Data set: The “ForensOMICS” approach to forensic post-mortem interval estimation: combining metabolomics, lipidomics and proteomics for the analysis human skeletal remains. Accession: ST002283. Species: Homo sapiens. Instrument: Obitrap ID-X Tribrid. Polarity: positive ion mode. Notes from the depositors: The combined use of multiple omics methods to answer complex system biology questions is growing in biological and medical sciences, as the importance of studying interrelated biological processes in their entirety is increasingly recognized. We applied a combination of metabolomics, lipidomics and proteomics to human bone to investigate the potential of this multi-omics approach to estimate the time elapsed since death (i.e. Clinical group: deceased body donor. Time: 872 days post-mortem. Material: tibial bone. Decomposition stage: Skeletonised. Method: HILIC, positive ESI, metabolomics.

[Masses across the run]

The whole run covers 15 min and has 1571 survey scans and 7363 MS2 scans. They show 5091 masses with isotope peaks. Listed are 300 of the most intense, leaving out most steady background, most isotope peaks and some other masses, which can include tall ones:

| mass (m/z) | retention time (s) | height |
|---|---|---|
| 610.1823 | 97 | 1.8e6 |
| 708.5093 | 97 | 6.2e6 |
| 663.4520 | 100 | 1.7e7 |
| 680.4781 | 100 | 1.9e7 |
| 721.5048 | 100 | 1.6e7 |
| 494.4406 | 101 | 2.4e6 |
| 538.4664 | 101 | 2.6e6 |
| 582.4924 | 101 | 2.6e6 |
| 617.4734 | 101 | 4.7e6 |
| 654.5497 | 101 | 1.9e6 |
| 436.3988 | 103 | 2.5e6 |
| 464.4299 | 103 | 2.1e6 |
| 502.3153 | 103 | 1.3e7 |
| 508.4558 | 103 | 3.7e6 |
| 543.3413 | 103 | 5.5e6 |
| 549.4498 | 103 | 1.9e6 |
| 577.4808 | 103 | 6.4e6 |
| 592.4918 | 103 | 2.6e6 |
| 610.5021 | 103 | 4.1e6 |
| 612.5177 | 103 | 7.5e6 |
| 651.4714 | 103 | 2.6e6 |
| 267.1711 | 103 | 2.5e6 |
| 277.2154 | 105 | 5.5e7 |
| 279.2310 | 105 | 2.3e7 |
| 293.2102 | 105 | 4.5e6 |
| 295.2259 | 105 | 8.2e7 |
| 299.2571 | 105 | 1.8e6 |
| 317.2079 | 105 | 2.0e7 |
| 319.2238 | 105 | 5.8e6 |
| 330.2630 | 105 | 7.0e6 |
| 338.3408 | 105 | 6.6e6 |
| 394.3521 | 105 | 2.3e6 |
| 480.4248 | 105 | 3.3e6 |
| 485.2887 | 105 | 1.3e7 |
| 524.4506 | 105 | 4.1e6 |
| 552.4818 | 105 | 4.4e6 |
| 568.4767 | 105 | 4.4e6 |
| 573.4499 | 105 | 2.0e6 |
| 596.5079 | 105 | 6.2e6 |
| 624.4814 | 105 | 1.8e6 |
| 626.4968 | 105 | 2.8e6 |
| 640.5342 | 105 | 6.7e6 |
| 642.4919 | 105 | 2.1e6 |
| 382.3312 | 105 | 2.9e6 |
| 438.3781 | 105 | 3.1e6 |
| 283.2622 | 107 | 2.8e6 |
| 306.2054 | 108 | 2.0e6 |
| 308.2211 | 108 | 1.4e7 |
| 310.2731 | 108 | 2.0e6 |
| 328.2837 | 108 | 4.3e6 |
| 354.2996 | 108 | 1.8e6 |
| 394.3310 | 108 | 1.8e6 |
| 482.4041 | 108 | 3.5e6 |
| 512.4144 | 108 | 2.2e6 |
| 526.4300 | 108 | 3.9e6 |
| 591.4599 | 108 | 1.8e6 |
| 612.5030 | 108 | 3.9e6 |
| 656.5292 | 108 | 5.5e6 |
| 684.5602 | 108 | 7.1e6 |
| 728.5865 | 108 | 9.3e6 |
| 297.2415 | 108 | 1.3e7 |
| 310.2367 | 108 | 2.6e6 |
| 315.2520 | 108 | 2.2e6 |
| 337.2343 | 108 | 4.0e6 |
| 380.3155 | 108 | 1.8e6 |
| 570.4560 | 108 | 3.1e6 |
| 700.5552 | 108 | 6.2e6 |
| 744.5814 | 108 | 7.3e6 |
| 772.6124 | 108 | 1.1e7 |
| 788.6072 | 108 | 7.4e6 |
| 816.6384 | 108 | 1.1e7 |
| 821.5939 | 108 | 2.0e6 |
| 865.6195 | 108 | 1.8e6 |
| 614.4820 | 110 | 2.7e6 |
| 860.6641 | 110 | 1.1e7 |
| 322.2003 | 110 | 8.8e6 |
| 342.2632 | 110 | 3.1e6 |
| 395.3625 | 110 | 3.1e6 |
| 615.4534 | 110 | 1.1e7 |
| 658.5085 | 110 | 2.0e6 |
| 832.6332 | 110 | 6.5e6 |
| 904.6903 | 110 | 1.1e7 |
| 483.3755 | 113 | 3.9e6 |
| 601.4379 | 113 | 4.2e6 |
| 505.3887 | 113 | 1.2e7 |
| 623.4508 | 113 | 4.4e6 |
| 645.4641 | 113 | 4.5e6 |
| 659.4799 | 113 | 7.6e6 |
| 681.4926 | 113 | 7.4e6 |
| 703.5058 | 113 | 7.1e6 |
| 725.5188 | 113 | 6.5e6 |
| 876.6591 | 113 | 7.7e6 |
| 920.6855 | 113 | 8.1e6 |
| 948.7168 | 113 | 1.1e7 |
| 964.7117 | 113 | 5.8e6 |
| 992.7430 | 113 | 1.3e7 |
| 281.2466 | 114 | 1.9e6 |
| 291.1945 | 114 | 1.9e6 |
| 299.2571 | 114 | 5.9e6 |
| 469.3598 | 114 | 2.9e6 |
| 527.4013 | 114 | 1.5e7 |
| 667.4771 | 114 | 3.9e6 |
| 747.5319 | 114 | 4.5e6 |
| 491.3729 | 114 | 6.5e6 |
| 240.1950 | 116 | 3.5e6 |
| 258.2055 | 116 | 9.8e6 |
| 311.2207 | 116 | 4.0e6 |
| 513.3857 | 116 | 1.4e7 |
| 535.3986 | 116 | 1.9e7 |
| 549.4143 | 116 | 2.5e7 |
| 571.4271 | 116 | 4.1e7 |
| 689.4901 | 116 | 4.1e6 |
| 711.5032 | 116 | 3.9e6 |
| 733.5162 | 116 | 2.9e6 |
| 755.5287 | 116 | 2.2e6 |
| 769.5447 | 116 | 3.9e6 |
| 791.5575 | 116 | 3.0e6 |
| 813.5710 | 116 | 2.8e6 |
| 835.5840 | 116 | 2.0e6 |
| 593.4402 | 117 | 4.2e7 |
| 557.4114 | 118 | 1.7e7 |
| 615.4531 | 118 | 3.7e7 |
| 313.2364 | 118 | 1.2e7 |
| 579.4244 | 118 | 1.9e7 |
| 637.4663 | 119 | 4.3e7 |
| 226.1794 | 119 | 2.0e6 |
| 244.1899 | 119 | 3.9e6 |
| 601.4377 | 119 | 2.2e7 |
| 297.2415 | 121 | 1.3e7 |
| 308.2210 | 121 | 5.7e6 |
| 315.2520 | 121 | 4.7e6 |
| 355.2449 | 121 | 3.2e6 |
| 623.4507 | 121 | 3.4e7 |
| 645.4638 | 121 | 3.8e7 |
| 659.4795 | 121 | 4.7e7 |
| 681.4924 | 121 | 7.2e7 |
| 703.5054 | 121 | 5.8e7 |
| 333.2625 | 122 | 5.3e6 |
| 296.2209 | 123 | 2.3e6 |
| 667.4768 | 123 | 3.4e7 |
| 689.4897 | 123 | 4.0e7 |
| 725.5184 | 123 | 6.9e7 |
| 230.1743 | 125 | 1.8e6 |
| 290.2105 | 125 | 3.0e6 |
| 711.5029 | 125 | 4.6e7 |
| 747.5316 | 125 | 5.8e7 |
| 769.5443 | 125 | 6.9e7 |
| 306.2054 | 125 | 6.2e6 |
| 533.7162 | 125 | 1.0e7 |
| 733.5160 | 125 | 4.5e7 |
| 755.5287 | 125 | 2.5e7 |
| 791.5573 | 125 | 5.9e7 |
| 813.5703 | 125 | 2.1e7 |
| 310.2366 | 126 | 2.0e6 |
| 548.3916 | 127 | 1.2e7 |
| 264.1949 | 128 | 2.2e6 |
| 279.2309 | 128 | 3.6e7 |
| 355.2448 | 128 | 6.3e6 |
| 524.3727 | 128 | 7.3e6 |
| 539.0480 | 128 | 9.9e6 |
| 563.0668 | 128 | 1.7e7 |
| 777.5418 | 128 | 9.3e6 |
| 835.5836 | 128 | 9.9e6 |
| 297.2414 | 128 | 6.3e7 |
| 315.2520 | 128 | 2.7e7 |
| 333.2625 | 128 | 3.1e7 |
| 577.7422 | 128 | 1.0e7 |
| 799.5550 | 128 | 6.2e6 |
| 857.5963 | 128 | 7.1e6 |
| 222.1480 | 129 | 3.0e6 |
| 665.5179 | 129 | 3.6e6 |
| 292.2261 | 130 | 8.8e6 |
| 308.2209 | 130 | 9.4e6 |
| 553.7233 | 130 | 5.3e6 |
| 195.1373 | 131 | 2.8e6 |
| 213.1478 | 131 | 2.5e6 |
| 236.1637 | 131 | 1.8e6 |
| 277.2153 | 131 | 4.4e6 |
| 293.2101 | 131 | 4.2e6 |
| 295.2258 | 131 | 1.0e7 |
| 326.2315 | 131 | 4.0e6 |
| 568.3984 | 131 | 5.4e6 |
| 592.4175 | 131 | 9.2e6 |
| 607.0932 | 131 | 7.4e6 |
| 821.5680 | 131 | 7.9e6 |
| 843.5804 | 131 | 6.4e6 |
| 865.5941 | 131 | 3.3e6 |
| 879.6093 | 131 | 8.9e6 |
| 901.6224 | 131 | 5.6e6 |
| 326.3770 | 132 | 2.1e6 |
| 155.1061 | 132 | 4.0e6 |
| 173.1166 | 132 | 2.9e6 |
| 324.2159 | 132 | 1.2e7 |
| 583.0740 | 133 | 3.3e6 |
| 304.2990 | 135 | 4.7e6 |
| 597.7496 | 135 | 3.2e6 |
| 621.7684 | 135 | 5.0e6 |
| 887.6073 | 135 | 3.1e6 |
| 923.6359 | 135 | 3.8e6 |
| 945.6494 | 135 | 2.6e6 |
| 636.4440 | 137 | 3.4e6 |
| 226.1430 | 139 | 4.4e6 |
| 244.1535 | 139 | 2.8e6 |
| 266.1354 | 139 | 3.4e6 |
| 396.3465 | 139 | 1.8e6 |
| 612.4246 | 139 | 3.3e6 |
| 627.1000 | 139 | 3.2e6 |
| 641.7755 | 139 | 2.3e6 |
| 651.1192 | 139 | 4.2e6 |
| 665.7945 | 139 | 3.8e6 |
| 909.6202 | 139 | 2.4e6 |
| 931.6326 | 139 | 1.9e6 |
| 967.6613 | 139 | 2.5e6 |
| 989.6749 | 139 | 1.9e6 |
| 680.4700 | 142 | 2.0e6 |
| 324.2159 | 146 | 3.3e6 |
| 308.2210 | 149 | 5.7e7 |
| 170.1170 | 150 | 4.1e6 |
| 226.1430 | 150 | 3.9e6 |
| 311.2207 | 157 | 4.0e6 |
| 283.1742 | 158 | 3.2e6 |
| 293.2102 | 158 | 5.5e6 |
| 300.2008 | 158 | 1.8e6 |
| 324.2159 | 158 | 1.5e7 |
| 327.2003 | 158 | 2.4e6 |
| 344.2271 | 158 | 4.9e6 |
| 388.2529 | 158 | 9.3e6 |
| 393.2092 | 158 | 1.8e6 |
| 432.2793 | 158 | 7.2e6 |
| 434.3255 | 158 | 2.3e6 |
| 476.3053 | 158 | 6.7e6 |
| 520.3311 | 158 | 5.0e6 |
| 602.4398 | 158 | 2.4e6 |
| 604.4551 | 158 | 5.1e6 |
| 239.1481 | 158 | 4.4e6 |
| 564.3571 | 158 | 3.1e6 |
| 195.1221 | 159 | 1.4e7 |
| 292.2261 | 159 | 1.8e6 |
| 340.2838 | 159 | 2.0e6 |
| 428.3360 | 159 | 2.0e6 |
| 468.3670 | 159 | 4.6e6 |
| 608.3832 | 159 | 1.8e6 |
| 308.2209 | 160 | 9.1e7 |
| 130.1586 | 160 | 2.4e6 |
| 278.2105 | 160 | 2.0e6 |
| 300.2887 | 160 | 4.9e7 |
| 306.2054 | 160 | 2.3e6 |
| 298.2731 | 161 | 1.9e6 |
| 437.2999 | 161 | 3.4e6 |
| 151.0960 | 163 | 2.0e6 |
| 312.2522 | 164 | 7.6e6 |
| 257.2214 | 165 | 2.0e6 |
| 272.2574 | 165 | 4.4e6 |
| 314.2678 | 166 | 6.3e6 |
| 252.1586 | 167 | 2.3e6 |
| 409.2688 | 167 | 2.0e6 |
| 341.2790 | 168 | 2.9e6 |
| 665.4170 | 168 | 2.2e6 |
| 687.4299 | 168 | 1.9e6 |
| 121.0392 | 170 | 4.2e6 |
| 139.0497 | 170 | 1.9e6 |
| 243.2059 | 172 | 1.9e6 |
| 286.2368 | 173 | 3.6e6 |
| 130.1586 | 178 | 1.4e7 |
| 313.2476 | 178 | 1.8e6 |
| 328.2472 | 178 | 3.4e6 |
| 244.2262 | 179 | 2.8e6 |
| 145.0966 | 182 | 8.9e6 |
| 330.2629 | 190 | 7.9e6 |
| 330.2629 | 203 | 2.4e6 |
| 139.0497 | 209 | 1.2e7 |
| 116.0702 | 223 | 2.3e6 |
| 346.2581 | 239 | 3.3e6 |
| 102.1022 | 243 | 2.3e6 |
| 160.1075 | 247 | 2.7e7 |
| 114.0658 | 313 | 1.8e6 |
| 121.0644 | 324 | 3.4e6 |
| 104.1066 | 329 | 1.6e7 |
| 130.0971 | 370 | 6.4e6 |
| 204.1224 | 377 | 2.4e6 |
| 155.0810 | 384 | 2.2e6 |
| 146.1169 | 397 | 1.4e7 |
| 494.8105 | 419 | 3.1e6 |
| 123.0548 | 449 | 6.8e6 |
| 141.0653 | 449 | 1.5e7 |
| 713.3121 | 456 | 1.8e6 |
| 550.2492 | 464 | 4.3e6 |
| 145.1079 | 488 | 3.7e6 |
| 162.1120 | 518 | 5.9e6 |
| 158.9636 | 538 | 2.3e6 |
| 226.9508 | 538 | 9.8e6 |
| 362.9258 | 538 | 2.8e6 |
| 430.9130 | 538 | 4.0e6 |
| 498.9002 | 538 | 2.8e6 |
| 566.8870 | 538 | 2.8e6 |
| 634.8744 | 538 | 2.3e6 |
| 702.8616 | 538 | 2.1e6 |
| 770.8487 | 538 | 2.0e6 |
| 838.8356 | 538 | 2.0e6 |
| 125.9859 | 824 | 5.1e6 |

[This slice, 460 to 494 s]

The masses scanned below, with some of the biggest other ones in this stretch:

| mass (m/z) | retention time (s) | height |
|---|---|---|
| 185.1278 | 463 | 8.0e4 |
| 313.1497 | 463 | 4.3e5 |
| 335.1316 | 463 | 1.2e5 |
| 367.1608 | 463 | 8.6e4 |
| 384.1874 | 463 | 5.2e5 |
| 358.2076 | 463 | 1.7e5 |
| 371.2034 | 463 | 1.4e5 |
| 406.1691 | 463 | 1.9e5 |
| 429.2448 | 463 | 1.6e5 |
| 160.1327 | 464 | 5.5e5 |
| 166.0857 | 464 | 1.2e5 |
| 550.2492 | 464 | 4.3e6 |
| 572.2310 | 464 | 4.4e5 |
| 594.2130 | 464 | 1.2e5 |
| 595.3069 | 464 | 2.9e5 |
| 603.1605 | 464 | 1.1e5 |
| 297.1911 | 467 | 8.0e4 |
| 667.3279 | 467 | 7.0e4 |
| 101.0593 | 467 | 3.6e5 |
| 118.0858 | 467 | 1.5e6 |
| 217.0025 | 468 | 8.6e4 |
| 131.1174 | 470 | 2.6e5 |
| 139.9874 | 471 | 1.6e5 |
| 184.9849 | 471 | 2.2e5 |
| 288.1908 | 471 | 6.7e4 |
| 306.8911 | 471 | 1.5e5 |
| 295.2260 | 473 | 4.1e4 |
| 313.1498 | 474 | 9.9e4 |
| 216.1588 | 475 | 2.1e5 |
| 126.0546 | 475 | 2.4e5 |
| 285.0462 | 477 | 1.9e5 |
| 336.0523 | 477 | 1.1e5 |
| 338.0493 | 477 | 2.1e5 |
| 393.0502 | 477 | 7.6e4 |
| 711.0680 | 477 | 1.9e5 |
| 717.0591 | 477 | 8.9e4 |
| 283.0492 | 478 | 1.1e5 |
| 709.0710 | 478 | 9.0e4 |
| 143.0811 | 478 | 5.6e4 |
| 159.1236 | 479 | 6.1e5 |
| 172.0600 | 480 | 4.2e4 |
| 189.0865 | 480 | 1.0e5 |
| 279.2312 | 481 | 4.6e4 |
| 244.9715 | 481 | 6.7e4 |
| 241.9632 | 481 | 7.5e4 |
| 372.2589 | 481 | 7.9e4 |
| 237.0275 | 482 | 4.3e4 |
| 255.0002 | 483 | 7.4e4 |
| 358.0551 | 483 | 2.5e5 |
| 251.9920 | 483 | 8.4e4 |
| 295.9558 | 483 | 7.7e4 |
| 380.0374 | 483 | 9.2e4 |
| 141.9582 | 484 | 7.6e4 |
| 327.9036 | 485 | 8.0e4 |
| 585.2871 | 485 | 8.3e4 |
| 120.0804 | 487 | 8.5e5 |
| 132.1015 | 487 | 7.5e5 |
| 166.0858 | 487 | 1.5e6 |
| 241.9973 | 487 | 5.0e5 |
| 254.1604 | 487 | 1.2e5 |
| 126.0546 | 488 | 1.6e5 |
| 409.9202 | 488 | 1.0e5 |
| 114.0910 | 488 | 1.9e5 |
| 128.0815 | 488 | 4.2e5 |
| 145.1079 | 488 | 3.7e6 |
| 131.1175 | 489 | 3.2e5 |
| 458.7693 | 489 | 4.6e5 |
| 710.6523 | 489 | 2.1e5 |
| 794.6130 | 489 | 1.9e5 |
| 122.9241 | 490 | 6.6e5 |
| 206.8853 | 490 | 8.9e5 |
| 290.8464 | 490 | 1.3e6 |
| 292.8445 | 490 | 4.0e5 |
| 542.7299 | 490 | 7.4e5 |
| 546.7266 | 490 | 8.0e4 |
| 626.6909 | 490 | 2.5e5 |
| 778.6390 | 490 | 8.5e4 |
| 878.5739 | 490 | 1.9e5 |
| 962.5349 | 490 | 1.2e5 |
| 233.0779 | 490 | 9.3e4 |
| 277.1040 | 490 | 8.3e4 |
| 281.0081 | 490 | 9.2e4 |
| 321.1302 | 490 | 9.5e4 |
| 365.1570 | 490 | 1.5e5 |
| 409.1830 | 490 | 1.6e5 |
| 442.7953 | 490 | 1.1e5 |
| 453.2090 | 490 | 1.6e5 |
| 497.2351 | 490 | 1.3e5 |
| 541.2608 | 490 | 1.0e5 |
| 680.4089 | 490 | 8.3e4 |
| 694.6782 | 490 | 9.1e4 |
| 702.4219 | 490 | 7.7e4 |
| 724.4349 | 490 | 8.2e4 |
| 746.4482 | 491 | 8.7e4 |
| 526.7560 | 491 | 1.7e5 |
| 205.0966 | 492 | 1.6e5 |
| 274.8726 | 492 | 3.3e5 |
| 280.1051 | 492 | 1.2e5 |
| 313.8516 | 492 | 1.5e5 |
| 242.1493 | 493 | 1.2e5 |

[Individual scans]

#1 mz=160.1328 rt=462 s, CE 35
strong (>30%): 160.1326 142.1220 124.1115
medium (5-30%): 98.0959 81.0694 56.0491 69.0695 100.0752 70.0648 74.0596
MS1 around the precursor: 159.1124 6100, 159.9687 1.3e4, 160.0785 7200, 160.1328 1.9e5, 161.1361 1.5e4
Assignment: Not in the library, but it fragments like swainsonine (OC1CN2CCCC(O)C2C1O) offset by -13.9793 = +H2 -O. Formula C8H17NO2, [M+H]+. The formula is firmer than the structure.
Peak formulas, by exact mass: 69.0695: C5H9+ (C3H9NO2 lost) | 70.0648: C4H8N+ (C4H10O2 lost) | 81.0694: C6H9+ | 98.0959: C6H12N+ (C2H6O2 lost) | 100.0752: C5H10NO+ (C3H8O lost) | 124.1115: C8H14N+ (2 H2O lost) | 142.1220: C8H16NO+ (H2O lost) | 160.1326: C8H18NO2+ (precursor)

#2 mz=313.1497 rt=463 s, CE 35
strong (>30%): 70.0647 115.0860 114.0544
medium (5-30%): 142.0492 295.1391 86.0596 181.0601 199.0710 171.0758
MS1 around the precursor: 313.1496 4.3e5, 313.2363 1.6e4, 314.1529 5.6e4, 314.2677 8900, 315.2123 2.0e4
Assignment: The ion is C13H21N4O5+. Estimated probability 1.00.
Peak formulas, by exact mass: 70.0647: C4H8N+ | 86.0596: C4H8NO+ | 114.0544: C5H8NO2+ | 115.0860: C5H11N2O+ | 142.0492: C6H8NO3+ | 171.0758: C7H11N2O3+ | 181.0601: C8H9N2O3+ | 199.0710: C8H11N2O4+ | 295.1391: C13H19N4O4+ (H2O lost)

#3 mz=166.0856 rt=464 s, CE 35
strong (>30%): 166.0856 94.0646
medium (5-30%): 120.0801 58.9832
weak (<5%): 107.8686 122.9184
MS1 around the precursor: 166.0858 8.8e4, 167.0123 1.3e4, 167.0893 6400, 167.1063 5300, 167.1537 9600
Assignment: Ion C9H12NO2+, likely [M+H]+ of C9H11NO2; structure open. Estimated probability 0.89.
Peak formulas, by exact mass: 94.0646: C6H8N+ (C3H4O2 lost) | 120.0801: C8H10N+ (CH2O2 lost) | 166.0856: C9H12NO2+ (precursor)
Chance of each structure for C9H11NO2 [M+H]+: 0.42 2-Hydroxy-N-phenylpropanamide, CC(O)C(=O)Nc1ccccc1 | 0.58 other

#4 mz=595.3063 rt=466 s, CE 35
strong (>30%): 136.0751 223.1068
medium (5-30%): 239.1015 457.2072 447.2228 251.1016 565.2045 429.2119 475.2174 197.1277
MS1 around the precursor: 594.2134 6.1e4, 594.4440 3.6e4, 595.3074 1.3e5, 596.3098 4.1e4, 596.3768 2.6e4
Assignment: Ion C27H43N6O9+, likely [M+NH4]+ of C27H39N5O9; structure open. Estimated probability 0.97.
Peak formulas, by exact mass: 136.0751: C8H10NO+ | 197.1277: C10H17N2O2+ | 223.1068: C11H15N2O3+ | 239.1015: C11H15N2O4+ | 251.1016: C12H15N2O4+ | 429.2119: C22H29N4O5+ | 475.2174: C23H31N4O7+

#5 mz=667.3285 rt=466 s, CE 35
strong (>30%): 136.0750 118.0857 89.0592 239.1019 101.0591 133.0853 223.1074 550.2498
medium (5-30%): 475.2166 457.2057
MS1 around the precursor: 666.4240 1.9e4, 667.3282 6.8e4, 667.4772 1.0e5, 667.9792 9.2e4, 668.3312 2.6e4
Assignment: Unknown. The spectrum may be mixed.

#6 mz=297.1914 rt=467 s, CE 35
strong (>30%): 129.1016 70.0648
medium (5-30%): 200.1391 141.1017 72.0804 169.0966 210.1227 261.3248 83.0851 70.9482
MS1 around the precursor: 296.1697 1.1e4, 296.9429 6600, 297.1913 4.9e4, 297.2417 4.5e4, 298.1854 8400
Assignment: Ion C14H25N4O3+, likely [M+H]+ of C14H24N4O3; structure open. Estimated probability 0.97. Likely class: Carboxylic acids and derivatives.
Peak formulas, by exact mass: 70.0648: C4H8N+ | 72.0804: C4H10N+ | 83.0851: C6H11+ | 129.1016: C6H13N2O+ | 141.1017: C7H13N2O+ | 169.0966: C8H13N2O2+ | 200.1391: C9H18N3O2+ (C5H7NO lost) | 210.1227: C10H16N3O2+ (C4H9NO lost)

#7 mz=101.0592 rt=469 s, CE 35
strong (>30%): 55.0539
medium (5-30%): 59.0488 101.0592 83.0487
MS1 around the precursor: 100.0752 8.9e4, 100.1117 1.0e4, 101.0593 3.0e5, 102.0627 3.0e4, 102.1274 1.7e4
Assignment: The ion is C5H9O2+. Estimated probability 1.00.
Peak formulas, by exact mass: 55.0539: C4H7+ (CH2O2 lost) | 59.0488: C3H7O+ (C2H2O lost) | 83.0487: C5H7O+ (H2O lost) | 101.0592: C5H9O2+ (precursor)

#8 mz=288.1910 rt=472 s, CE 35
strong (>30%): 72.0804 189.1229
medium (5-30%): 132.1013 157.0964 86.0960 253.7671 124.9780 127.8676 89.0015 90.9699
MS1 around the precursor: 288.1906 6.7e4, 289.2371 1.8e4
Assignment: Ion C13H26N3O4+, likely [M+H]+ of C13H25N3O4; structure open. Estimated probability 0.95.
Peak formulas, by exact mass: 72.0804: C4H10N+ | 86.0960: C5H12N+ | 132.1013: C6H14NO2+ | 157.0964: C7H13N2O2+ | 189.1229: C8H17N2O3+ (C5H9NO lost)
Chance of each structure for C13H25N3O4 [M+H]+: 0.36 Val-Gly-Ile, CCC(C)C(NC(=O)CNC(=O)C(N)C(C)C)C(=O)O | 0.09 Val-Gly-Leu, CC(C)CC(NC(=O)CNC(=O)C(N)C(C)C)C(=O)O | 0.55 other

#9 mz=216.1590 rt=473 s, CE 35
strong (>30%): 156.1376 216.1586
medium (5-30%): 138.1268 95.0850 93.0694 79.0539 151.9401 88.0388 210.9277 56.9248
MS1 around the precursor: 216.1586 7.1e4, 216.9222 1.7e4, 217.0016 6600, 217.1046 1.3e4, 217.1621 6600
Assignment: Ion C11H22NO3+, likely [M+H]+ of C11H21NO3; structure open. Estimated probability 0.98.
Peak formulas, by exact mass: 79.0539: C6H7+ | 88.0388: C3H6NO2+ | 93.0694: C7H9+ | 95.0850: C7H11+ | 138.1268: C9H16N+ (C2H6O3 lost) | 156.1376: C9H18NO+ (C2H4O2 lost) | 216.1586: C11H22NO3+ (precursor)

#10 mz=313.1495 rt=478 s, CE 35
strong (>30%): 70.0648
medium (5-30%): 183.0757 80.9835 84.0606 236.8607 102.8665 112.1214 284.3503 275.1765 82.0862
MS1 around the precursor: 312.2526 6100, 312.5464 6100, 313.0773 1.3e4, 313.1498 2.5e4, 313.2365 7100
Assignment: Best ion formula, uncertain: C13H21N4O5+. A better scan would help confirm this. The spectrum may be mixed.

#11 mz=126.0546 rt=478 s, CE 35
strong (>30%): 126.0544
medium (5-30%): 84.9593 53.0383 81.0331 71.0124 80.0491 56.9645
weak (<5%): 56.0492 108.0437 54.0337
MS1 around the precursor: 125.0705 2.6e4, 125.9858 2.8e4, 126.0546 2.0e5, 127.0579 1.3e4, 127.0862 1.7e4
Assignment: Ion C6H8NO2+, likely [M+H]+ of C6H7NO2; structure open. Estimated probability 0.76.
Peak formulas, by exact mass: 53.0383: C4H5+ (C2H3NO2 lost) | 54.0337: C3H4N+ (C3H4O2 lost) | 56.0492: C3H6N+ (C3H2O2 lost) | 71.0124: C3H3O2+ (C3H5N lost) | 80.0491: C5H6N+ (CH2O2 lost) | 81.0331: C5H5O+ (CH3NO lost) | 108.0437: C6H6NO+ (H2O lost) | 126.0544: C6H8NO2+ (precursor)
Chance of each structure for C6H7NO2 [M+H]+: 0.05 2-methyl-4H-1,4-oxazepin-5-one, CC1=CNC(=O)C=CO1 | 0.04 5-hydroxy-2-methyl-3H-pyridin-4-one, CC1=NC=C(O)C(=O)C1 | 0.03 5-hydroxy-6-methyl-3H-pyridin-4-one, CC1=C(O)C(=O)CC=N1 | 0.88 other

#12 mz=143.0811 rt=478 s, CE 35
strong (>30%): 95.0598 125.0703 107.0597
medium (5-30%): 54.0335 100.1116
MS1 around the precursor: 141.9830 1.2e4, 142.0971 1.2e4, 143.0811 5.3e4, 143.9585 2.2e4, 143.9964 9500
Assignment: Ion C6H11N2O2+, likely [M+H]+ of C6H10N2O2; structure open. Estimated probability 0.85.
Peak formulas, by exact mass: 54.0335: C3H4N+ (C3H7NO2 lost) | 95.0598: C5H7N2+ (CH4O2 lost) | 107.0597: C6H7N2+ (2 H2O lost) | 125.0703: C6H9N2O+ (H2O lost)

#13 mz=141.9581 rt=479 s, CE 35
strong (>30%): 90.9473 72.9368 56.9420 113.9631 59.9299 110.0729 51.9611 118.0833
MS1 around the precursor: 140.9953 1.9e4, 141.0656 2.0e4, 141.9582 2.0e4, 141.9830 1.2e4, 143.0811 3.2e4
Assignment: Likely inorganic or metal-containing ion. Estimated probability 0.80. The spectrum may be mixed.

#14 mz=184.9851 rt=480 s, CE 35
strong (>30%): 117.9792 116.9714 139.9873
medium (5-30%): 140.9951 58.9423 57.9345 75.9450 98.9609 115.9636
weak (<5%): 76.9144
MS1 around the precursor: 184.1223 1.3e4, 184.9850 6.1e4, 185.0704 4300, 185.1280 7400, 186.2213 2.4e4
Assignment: Likely inorganic or metal-containing ion. Estimated probability 0.80.

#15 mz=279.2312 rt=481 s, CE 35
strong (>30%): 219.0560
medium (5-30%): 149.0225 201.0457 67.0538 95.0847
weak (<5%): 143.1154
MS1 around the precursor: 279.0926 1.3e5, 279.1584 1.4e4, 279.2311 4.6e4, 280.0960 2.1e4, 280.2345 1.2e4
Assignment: The ion is C18H31O2+. Possibly formed in the source. The spectrum may be mixed.

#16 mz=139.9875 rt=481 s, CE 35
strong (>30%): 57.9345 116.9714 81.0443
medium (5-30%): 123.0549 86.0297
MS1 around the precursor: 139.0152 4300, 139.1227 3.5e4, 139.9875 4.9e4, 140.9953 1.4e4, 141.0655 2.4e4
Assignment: Likely inorganic or metal-containing ion. A better scan would help confirm this. Estimated probability 0.78.

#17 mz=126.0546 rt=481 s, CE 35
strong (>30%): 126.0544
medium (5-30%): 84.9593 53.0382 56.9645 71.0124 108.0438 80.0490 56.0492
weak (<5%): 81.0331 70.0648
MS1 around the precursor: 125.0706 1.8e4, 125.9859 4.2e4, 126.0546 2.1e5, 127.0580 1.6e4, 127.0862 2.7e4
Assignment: Ion C6H8NO2+, likely [M+H]+ of C6H7NO2; structure open. Estimated probability 0.79.
Peak formulas, by exact mass: 53.0382: C4H5+ (C2H3NO2 lost) | 56.0492: C3H6N+ (C3H2O2 lost) | 70.0648: C4H8N+ (C2O2 lost) | 71.0124: C3H3O2+ (C3H5N lost) | 80.0490: C5H6N+ (CH2O2 lost) | 81.0331: C5H5O+ (CH3NO lost) | 108.0438: C6H6NO+ (H2O lost) | 126.0544: C6H8NO2+ (precursor)
Chance of each structure for C6H7NO2 [M+H]+: 0.09 7-methyl-4H-1,4-oxazepin-5-one, CC1=CC(=O)NC=CO1 | 0.06 2-methyl-4H-1,4-oxazepin-5-one, CC1=CNC(=O)C=CO1 | 0.04 Cc1occc(=O)c1N (in silico) | 0.03 2-methyl-1,4-oxazepin-6-ol, CC1=CN=CC(O)=CO1 | 0.03 Cc1c(N)occc1=O (in silico) | 0.75 other

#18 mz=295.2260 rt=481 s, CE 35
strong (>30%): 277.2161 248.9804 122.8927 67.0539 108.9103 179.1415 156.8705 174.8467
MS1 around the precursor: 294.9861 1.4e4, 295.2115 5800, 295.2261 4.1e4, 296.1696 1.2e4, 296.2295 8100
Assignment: The ion is C18H31O3+. Much of the strong signal is not assigned to this ion.

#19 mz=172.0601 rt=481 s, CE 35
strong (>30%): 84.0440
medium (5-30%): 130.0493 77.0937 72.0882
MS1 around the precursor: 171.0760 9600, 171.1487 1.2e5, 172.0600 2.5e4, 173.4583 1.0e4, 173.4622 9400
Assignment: The ion is C7H10NO4+. Estimated probability 1.00.
Peak formulas, by exact mass: 84.0440: C4H6NO+ (C3H4O3 lost) | 130.0493: C5H8NO3+ (C2H2O lost)

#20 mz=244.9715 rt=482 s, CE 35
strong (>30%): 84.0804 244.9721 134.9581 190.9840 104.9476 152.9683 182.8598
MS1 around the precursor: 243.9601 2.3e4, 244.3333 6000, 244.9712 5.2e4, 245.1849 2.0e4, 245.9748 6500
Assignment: Likely inorganic or metal-containing ion. Estimated probability 0.65.

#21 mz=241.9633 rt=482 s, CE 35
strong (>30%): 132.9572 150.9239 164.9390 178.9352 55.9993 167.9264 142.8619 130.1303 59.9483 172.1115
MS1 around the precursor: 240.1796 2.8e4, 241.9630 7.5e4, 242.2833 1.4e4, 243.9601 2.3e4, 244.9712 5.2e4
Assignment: Likely inorganic or metal-containing ion. Estimated probability 0.65.

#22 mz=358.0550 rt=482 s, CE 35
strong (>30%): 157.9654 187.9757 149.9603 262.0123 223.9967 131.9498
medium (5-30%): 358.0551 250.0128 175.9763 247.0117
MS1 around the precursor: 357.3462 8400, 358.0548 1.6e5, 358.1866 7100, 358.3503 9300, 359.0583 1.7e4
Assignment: Likely inorganic or metal-containing ion. Estimated probability 0.80.

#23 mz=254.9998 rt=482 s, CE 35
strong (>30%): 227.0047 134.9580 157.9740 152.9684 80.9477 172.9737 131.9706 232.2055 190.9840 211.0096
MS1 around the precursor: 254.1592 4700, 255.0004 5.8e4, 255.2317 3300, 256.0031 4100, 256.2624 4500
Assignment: Likely inorganic or metal-containing ion. Estimated probability 0.65.

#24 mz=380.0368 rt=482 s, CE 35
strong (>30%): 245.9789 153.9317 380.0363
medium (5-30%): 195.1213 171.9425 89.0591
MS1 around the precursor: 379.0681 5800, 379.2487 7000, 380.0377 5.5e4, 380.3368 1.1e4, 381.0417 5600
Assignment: Likely inorganic or metal-containing ion. Estimated probability 0.65.

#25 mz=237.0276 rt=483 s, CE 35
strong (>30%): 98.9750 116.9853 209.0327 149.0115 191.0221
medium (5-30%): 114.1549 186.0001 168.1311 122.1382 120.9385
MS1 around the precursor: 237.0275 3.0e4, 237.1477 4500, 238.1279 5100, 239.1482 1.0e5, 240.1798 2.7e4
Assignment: Precursor loses CO to 209.0327, CH2O2 to 191.0221.

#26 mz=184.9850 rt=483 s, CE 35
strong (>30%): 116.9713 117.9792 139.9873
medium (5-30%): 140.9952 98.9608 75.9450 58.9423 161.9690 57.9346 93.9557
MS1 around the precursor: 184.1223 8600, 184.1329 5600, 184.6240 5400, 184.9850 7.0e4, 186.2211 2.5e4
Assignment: Likely inorganic or metal-containing ion. Estimated probability 0.80.

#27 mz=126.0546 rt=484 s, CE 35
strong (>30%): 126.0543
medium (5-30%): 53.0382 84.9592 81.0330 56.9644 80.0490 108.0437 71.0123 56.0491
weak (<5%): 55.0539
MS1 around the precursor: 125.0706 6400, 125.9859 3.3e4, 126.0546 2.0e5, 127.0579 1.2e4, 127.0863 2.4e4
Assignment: Ion C6H8NO2+, likely [M+H]+ of C6H7NO2; structure open. Estimated probability 0.76.
Peak formulas, by exact mass: 53.0382: C4H5+ (C2H3NO2 lost) | 55.0539: C4H7+ (C2HNO2 lost) | 56.0491: C3H6N+ (C3H2O2 lost) | 71.0123: C3H3O2+ (C3H5N lost) | 80.0490: C5H6N+ (CH2O2 lost) | 81.0330: C5H5O+ (CH3NO lost) | 108.0437: C6H6NO+ (H2O lost) | 126.0543: C6H8NO2+ (precursor)
Chance of each structure for C6H7NO2 [M+H]+: 0.05 2-methyl-4H-1,4-oxazepin-5-one, CC1=CNC(=O)C=CO1 | 0.04 5-hydroxy-2-methyl-3H-pyridin-4-one, CC1=NC=C(O)C(=O)C1 | 0.03 5-hydroxy-6-methyl-3H-pyridin-4-one, CC1=C(O)C(=O)CC=N1 | 0.88 other

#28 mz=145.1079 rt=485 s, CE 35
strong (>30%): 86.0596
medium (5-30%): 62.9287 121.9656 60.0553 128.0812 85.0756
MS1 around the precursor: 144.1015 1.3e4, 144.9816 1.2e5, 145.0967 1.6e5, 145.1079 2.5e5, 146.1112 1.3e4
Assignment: Tentatively 4-guanidinobutanamide, NC(=O)CCCN=C(N)N (C5H12N4O, [M+H]+). Estimated probability 0.68. The spectrum may be mixed.
Peak formulas, by exact mass: 85.0756: C4H9N2+ (CH4N2O lost) | 86.0596: C4H8NO+ (CH5N3 lost) | 128.0812: C5H10N3O+ (NH3 lost)
Chance of each structure for C5H12N4O [M+H]+: 0.68 4-guanidinobutanamide, NC(=O)CCCN=C(N)N | 0.06 4-(hydrazinylmethylideneamino)butanamide, NN=CNCCCC(N)=O | 0.03 2-(4-nitrosobutyl)guanidine, NC(N)=NCCCCN=O | 0.23 other

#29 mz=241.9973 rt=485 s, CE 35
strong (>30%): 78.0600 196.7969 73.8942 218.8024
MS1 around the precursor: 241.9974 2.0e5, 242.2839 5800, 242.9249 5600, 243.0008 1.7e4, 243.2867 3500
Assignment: Likely inorganic or metal-containing ion. Estimated probability 0.65.

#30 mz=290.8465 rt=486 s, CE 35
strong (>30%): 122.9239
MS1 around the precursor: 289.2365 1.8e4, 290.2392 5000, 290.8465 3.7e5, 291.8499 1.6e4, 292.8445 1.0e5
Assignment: Likely inorganic or metal-containing ion. Estimated probability 0.65.

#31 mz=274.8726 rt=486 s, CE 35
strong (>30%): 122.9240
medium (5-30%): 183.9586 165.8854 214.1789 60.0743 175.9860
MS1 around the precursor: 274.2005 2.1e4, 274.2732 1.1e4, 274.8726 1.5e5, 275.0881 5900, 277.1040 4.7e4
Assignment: Likely inorganic or metal-containing ion. Estimated probability 0.65.

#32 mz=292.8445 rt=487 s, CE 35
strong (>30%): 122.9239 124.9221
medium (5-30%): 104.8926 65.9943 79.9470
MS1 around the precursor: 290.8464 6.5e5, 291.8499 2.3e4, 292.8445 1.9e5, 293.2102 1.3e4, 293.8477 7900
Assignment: Likely inorganic or metal-containing ion. Estimated probability 0.65.

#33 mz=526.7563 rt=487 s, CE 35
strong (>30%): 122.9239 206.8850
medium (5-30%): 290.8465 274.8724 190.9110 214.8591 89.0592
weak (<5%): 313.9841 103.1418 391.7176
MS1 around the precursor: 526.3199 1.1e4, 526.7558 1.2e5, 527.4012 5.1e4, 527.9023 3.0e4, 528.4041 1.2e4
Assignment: Likely inorganic or metal-containing ion. Estimated probability 0.80.

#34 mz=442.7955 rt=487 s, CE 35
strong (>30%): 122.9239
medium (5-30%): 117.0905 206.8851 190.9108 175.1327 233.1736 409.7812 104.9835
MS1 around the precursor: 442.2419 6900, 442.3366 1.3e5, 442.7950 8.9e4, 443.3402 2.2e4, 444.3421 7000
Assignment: Likely inorganic or metal-containing ion. A better scan would help confirm this. Estimated probability 0.78. The spectrum may be mixed.

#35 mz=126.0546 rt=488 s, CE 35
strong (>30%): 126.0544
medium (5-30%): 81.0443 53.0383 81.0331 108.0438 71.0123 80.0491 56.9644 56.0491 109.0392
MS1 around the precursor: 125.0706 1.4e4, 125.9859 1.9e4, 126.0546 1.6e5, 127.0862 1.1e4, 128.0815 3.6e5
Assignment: Ion C6H8NO2+, likely [M+H]+ of C6H7NO2; structure open. Estimated probability 0.93.
Peak formulas, by exact mass: 53.0383: C4H5+ (C2H3NO2 lost) | 56.0491: C3H6N+ (C3H2O2 lost) | 71.0123: C3H3O2+ (C3H5N lost) | 80.0491: C5H6N+ (CH2O2 lost) | 81.0331: C5H5O+ (CH3NO lost) | 108.0438: C6H6NO+ (H2O lost) | 126.0544: C6H8NO2+ (precursor)
Chance of each structure for C6H7NO2 [M+H]+: 0.08 2-methyl-4H-1,4-oxazepin-5-one, CC1=CNC(=O)C=CO1 | 0.07 Cc1c[nH]c(=O)cc1O | 0.04 2H-oxazocin-6-ol, Oc1ccc[nH]occ1 | 0.04 4-hydroxy-2-methyl-3H-pyridin-6-one, CC1=NC(=O)C=C(O)C1 | 0.77 other

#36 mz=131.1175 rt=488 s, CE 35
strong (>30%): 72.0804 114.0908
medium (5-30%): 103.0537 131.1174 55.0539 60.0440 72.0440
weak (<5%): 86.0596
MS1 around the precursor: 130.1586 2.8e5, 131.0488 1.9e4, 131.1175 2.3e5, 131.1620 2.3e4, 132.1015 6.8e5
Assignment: [M+H]+, C6H14N2O, CC(=O)NCCCCN, N-acetylputrescine [level 2] Isomers are not excluded.
Peak formulas, by exact mass: 55.0539: C4H7+ (C2H8N2O lost) | 60.0440: C2H6NO+ (C4H9N lost) | 72.0440: C3H6NO+ (C3H9N lost) | 72.0804: C4H10N+ (C2H5NO lost) | 114.0908: C6H12NO+ (NH3 lost) | 131.1174: C6H15N2O+ (precursor)

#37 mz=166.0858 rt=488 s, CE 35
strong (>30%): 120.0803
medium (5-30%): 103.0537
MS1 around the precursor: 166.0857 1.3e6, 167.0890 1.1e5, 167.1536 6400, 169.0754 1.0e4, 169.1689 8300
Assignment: Phenylalanine, C9H11NO2, [M+H]+, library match (level 2). SMILES NC(Cc1ccccc1)C(=O)O.
Peak formulas, by exact mass: 103.0537: C8H7+ (CH5NO2 lost) | 120.0803: C8H10N+ (CH2O2 lost)

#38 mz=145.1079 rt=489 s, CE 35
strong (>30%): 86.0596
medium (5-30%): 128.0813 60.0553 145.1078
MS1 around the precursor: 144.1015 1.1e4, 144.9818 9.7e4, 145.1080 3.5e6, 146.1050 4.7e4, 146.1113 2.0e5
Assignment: Likely 4-guanidinobutanamide, NC(=O)CCCN=C(N)N (C5H12N4O, [M+H]+). Estimated probability 0.82.
Peak formulas, by exact mass: 86.0596: C4H8NO+ (CH5N3 lost) | 128.0813: C5H10N3O+ (NH3 lost) | 145.1078: C5H13N4O+ (precursor)
Chance of each structure for C5H12N4O [M+H]+: 0.82 4-guanidinobutanamide, NC(=O)CCCN=C(N)N | 0.18 other

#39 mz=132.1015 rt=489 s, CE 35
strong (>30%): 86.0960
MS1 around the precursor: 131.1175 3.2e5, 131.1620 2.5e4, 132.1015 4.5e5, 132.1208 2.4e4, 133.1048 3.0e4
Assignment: Ion C6H14NO2+, likely [M+H]+ of C6H13NO2; structure open. Estimated probability 0.81.
Peak formulas, by exact mass: 86.0960: C5H12N+ (CH2O2 lost)
Chance of each structure for C6H13NO2 [M+H]+: 0.36 Leucine, CC(C)CC(N)C(=O)O | 0.13 Norleucine, CCCCC(N)C(=O)O | 0.51 other

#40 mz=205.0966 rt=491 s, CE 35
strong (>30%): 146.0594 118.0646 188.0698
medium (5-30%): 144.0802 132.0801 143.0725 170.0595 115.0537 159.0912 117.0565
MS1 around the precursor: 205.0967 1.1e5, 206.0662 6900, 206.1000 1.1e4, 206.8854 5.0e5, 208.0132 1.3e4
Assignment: Neutral formula C11H12N2O2 ([M+H]+); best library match Tryptophan, SMILES NC(Cc1c[nH]c2ccccc12)C(=O)O. No standard was run, so an isomer is possible.
Peak formulas, by exact mass: 115.0537: C9H7+ (C2H6N2O2 lost) | 118.0646: C8H8N+ (C3H5NO2 lost) | 132.0801: C9H10N+ (C2H3NO2 lost) | 143.0725: C10H9N+• | 144.0802: C10H10N+ (CH3NO2 lost) | 146.0594: C9H8NO+ (C2H5NO lost) | 159.0912: C10H11N2+ tryptophan immonium | 170.0595: C11H8NO+ (H2O + NH3 lost) | 188.0698: C11H10NO2+ (NH3 lost)

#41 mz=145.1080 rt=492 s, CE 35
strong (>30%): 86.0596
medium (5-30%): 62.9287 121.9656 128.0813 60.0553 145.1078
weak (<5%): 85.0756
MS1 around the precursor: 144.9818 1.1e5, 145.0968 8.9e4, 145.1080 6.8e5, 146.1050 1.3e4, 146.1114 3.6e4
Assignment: Likely 4-guanidinobutanamide, NC(=O)CCCN=C(N)N (C5H12N4O, [M+H]+). Estimated probability 0.80.
Peak formulas, by exact mass: 85.0756: C4H9N2+ (CH4N2O lost) | 86.0596: C4H8NO+ (CH5N3 lost) | 128.0813: C5H10N3O+ (NH3 lost) | 145.1078: C5H13N4O+ (precursor)
Chance of each structure for C5H12N4O [M+H]+: 0.80 4-guanidinobutanamide, NC(=O)CCCN=C(N)N | 0.20 other

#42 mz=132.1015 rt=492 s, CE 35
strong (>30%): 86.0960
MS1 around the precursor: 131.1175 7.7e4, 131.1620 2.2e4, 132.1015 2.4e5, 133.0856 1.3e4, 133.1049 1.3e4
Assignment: [M+H]+ of C6H13NO2; a weak lead is Leucine, CC(C)CC(N)C(=O)O or something close to it. Estimated probability 0.55.
Peak formulas, by exact mass: 86.0960: C5H12N+ (CH2O2 lost)

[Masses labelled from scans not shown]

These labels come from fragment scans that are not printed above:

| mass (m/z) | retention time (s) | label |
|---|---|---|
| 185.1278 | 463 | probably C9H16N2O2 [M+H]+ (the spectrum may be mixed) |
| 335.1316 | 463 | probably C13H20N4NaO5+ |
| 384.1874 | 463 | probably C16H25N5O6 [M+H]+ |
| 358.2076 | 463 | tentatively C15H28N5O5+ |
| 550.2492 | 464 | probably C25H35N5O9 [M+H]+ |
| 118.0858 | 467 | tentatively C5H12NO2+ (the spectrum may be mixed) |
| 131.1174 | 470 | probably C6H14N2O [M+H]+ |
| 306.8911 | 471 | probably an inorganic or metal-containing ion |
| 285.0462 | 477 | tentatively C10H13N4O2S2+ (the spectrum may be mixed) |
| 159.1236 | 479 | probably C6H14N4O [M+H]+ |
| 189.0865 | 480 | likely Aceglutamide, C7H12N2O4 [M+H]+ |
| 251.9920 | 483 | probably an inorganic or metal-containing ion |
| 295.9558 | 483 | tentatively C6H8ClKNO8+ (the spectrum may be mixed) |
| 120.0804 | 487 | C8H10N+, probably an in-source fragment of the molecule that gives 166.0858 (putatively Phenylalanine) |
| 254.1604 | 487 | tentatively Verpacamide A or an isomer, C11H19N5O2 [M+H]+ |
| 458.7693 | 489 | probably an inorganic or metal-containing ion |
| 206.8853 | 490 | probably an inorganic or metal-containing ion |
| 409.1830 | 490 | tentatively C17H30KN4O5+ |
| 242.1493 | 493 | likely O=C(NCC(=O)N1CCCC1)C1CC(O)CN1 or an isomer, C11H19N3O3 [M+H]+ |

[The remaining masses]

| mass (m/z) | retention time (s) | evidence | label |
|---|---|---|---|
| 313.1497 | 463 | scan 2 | C13H21N4O5+ |
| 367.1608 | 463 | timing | probably [M+H-NH3]+ of the molecule that gives 384.1874 (C16H25N5O6) |
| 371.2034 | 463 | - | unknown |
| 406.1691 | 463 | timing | probably [M+Na]+ of the molecule that gives 384.1874 (C16H25N5O6) |
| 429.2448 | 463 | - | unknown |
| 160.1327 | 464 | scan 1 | probably C8H17NO2 [M+H]+ |
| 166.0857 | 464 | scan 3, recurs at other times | probably C9H11NO2 [M+H]+ (perhaps background, or a peak's tail) |
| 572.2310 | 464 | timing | probably [M+Na]+ of the molecule that gives 550.2492 (C25H35N5O9) |
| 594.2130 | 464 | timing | probably [M+2Na-H]+ of the molecule that gives 550.2492 (C25H35N5O9) |
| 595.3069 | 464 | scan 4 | probably C27H39N5O9 [M+NH4]+ |
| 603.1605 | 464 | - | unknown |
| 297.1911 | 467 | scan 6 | probably C14H24N4O3 [M+H]+ |
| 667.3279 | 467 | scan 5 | unknown |
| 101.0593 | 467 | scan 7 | C5H9O2+ |
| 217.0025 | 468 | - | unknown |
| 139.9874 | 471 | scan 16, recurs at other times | probably an inorganic or metal-containing ion (perhaps background, or a peak's tail) |
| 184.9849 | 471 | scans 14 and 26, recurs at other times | probably an inorganic or metal-containing ion (perhaps background, or a peak's tail) |
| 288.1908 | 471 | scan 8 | probably C13H25N3O4 [M+H]+ |
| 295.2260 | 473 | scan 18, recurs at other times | probably C18H31O3+ (the spectrum may be mixed) (perhaps background, or a peak's tail) |
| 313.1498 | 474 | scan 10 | tentatively C13H21N4O5+ (the spectrum may be mixed) |
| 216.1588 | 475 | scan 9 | probably C11H21NO3 [M+H]+ |
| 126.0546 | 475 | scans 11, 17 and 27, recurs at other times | probably C6H7NO2 [M+H]+ (perhaps background, or a peak's tail) |
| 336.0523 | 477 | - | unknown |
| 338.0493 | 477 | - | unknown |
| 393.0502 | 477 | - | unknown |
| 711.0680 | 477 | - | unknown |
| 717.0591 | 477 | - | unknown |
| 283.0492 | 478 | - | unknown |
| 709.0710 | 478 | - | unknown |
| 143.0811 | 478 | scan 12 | probably C6H10N2O2 [M+H]+ |
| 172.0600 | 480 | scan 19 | C7H10NO4+ |
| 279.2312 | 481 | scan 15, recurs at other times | probably C18H31O2+ (the spectrum may be mixed) (perhaps background, or a peak's tail) |
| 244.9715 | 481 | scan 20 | probably an inorganic or metal-containing ion |
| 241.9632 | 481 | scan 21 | probably an inorganic or metal-containing ion |
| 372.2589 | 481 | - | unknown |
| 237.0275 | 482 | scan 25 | unknown |
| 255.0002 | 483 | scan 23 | probably an inorganic or metal-containing ion |
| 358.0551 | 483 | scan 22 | probably an inorganic or metal-containing ion |
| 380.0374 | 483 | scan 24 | probably an inorganic or metal-containing ion |
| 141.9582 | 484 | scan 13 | probably an inorganic or metal-containing ion |
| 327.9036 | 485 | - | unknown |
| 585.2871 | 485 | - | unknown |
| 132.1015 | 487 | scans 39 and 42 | tentatively Leucine or an isomer, C6H13NO2 [M+H]+ |
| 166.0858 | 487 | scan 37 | putatively Phenylalanine, C9H11NO2 [M+H]+ |
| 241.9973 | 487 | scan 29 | probably an inorganic or metal-containing ion |
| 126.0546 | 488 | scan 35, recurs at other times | probably C6H7NO2 [M+H]+ (perhaps background, or a peak's tail) |
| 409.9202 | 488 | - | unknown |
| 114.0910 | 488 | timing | probably [M+H-NH3]+ of the molecule that gives 131.1175 (putatively N-acetylputrescine) |
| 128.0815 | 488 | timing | probably [M+H-NH3]+ of the molecule that gives 145.1079 (likely 4-guanidinobutanamide) |
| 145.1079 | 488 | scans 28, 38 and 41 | likely 4-guanidinobutanamide, C5H12N4O [M+H]+ |
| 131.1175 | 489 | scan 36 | putatively N-acetylputrescine, C6H14N2O [M+H]+ |
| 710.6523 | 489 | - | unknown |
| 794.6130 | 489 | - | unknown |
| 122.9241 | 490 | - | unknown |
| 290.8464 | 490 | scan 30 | probably an inorganic or metal-containing ion |
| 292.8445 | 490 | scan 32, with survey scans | probably an isotope peak of 290.8464 |
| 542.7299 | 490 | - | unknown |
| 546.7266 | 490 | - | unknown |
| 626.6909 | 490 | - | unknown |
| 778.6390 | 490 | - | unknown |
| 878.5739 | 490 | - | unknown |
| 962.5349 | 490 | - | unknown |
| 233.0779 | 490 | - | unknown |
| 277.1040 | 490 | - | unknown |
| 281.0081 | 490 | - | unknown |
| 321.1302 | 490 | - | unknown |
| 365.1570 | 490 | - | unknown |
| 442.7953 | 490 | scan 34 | probably an inorganic or metal-containing ion |
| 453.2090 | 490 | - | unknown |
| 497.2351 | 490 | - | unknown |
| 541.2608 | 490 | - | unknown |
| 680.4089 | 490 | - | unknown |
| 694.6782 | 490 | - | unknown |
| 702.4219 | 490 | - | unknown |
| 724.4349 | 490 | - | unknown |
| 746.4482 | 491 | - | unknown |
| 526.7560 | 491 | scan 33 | probably an inorganic or metal-containing ion |
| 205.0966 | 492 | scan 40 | putatively Tryptophan, C11H12N2O2 [M+H]+ |
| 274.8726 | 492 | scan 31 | probably an inorganic or metal-containing ion |
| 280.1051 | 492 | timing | probably [M+K]+ of the molecule that gives 242.1493 (likely O=C(NCC(=O)N1CCCC1)C1CC(O)CN1 or an isomer) |
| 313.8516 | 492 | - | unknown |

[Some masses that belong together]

- At 463 s, 3 masses probably come from one molecule, C16H25N5O6: 384.1874 [M+H]+, 406.1691 [M+Na]+ and 367.1608 [M+H-NH3]+.
- At 464 s, 3 masses probably come from one molecule, C25H35N5O9: 550.2492 [M+H]+, 572.2310 [M+Na]+ and 594.2130 [M+2Na-H]+.
- At 487 s, 2 masses probably come from one molecule, putatively Phenylalanine (C9H11NO2): 166.0858 [M+H]+ and 120.0804 fragment.
- At 488 s, 2 masses probably come from one molecule, likely 4-guanidinobutanamide (C5H12N4O): 145.1079 [M+H]+ and 128.0815 [M+H-NH3]+.
- At 489 s, 2 masses probably come from one molecule, putatively N-acetylputrescine (C6H14N2O): 131.1175 [M+H]+ and 114.0910 [M+H-NH3]+.
- At 493 s, 2 masses probably come from one molecule, likely O=C(NCC(=O)N1CCCC1)C1CC(O)CN1 or an isomer (C11H19N3O3): 242.1493 [M+H]+ and 280.1051 [M+K]+.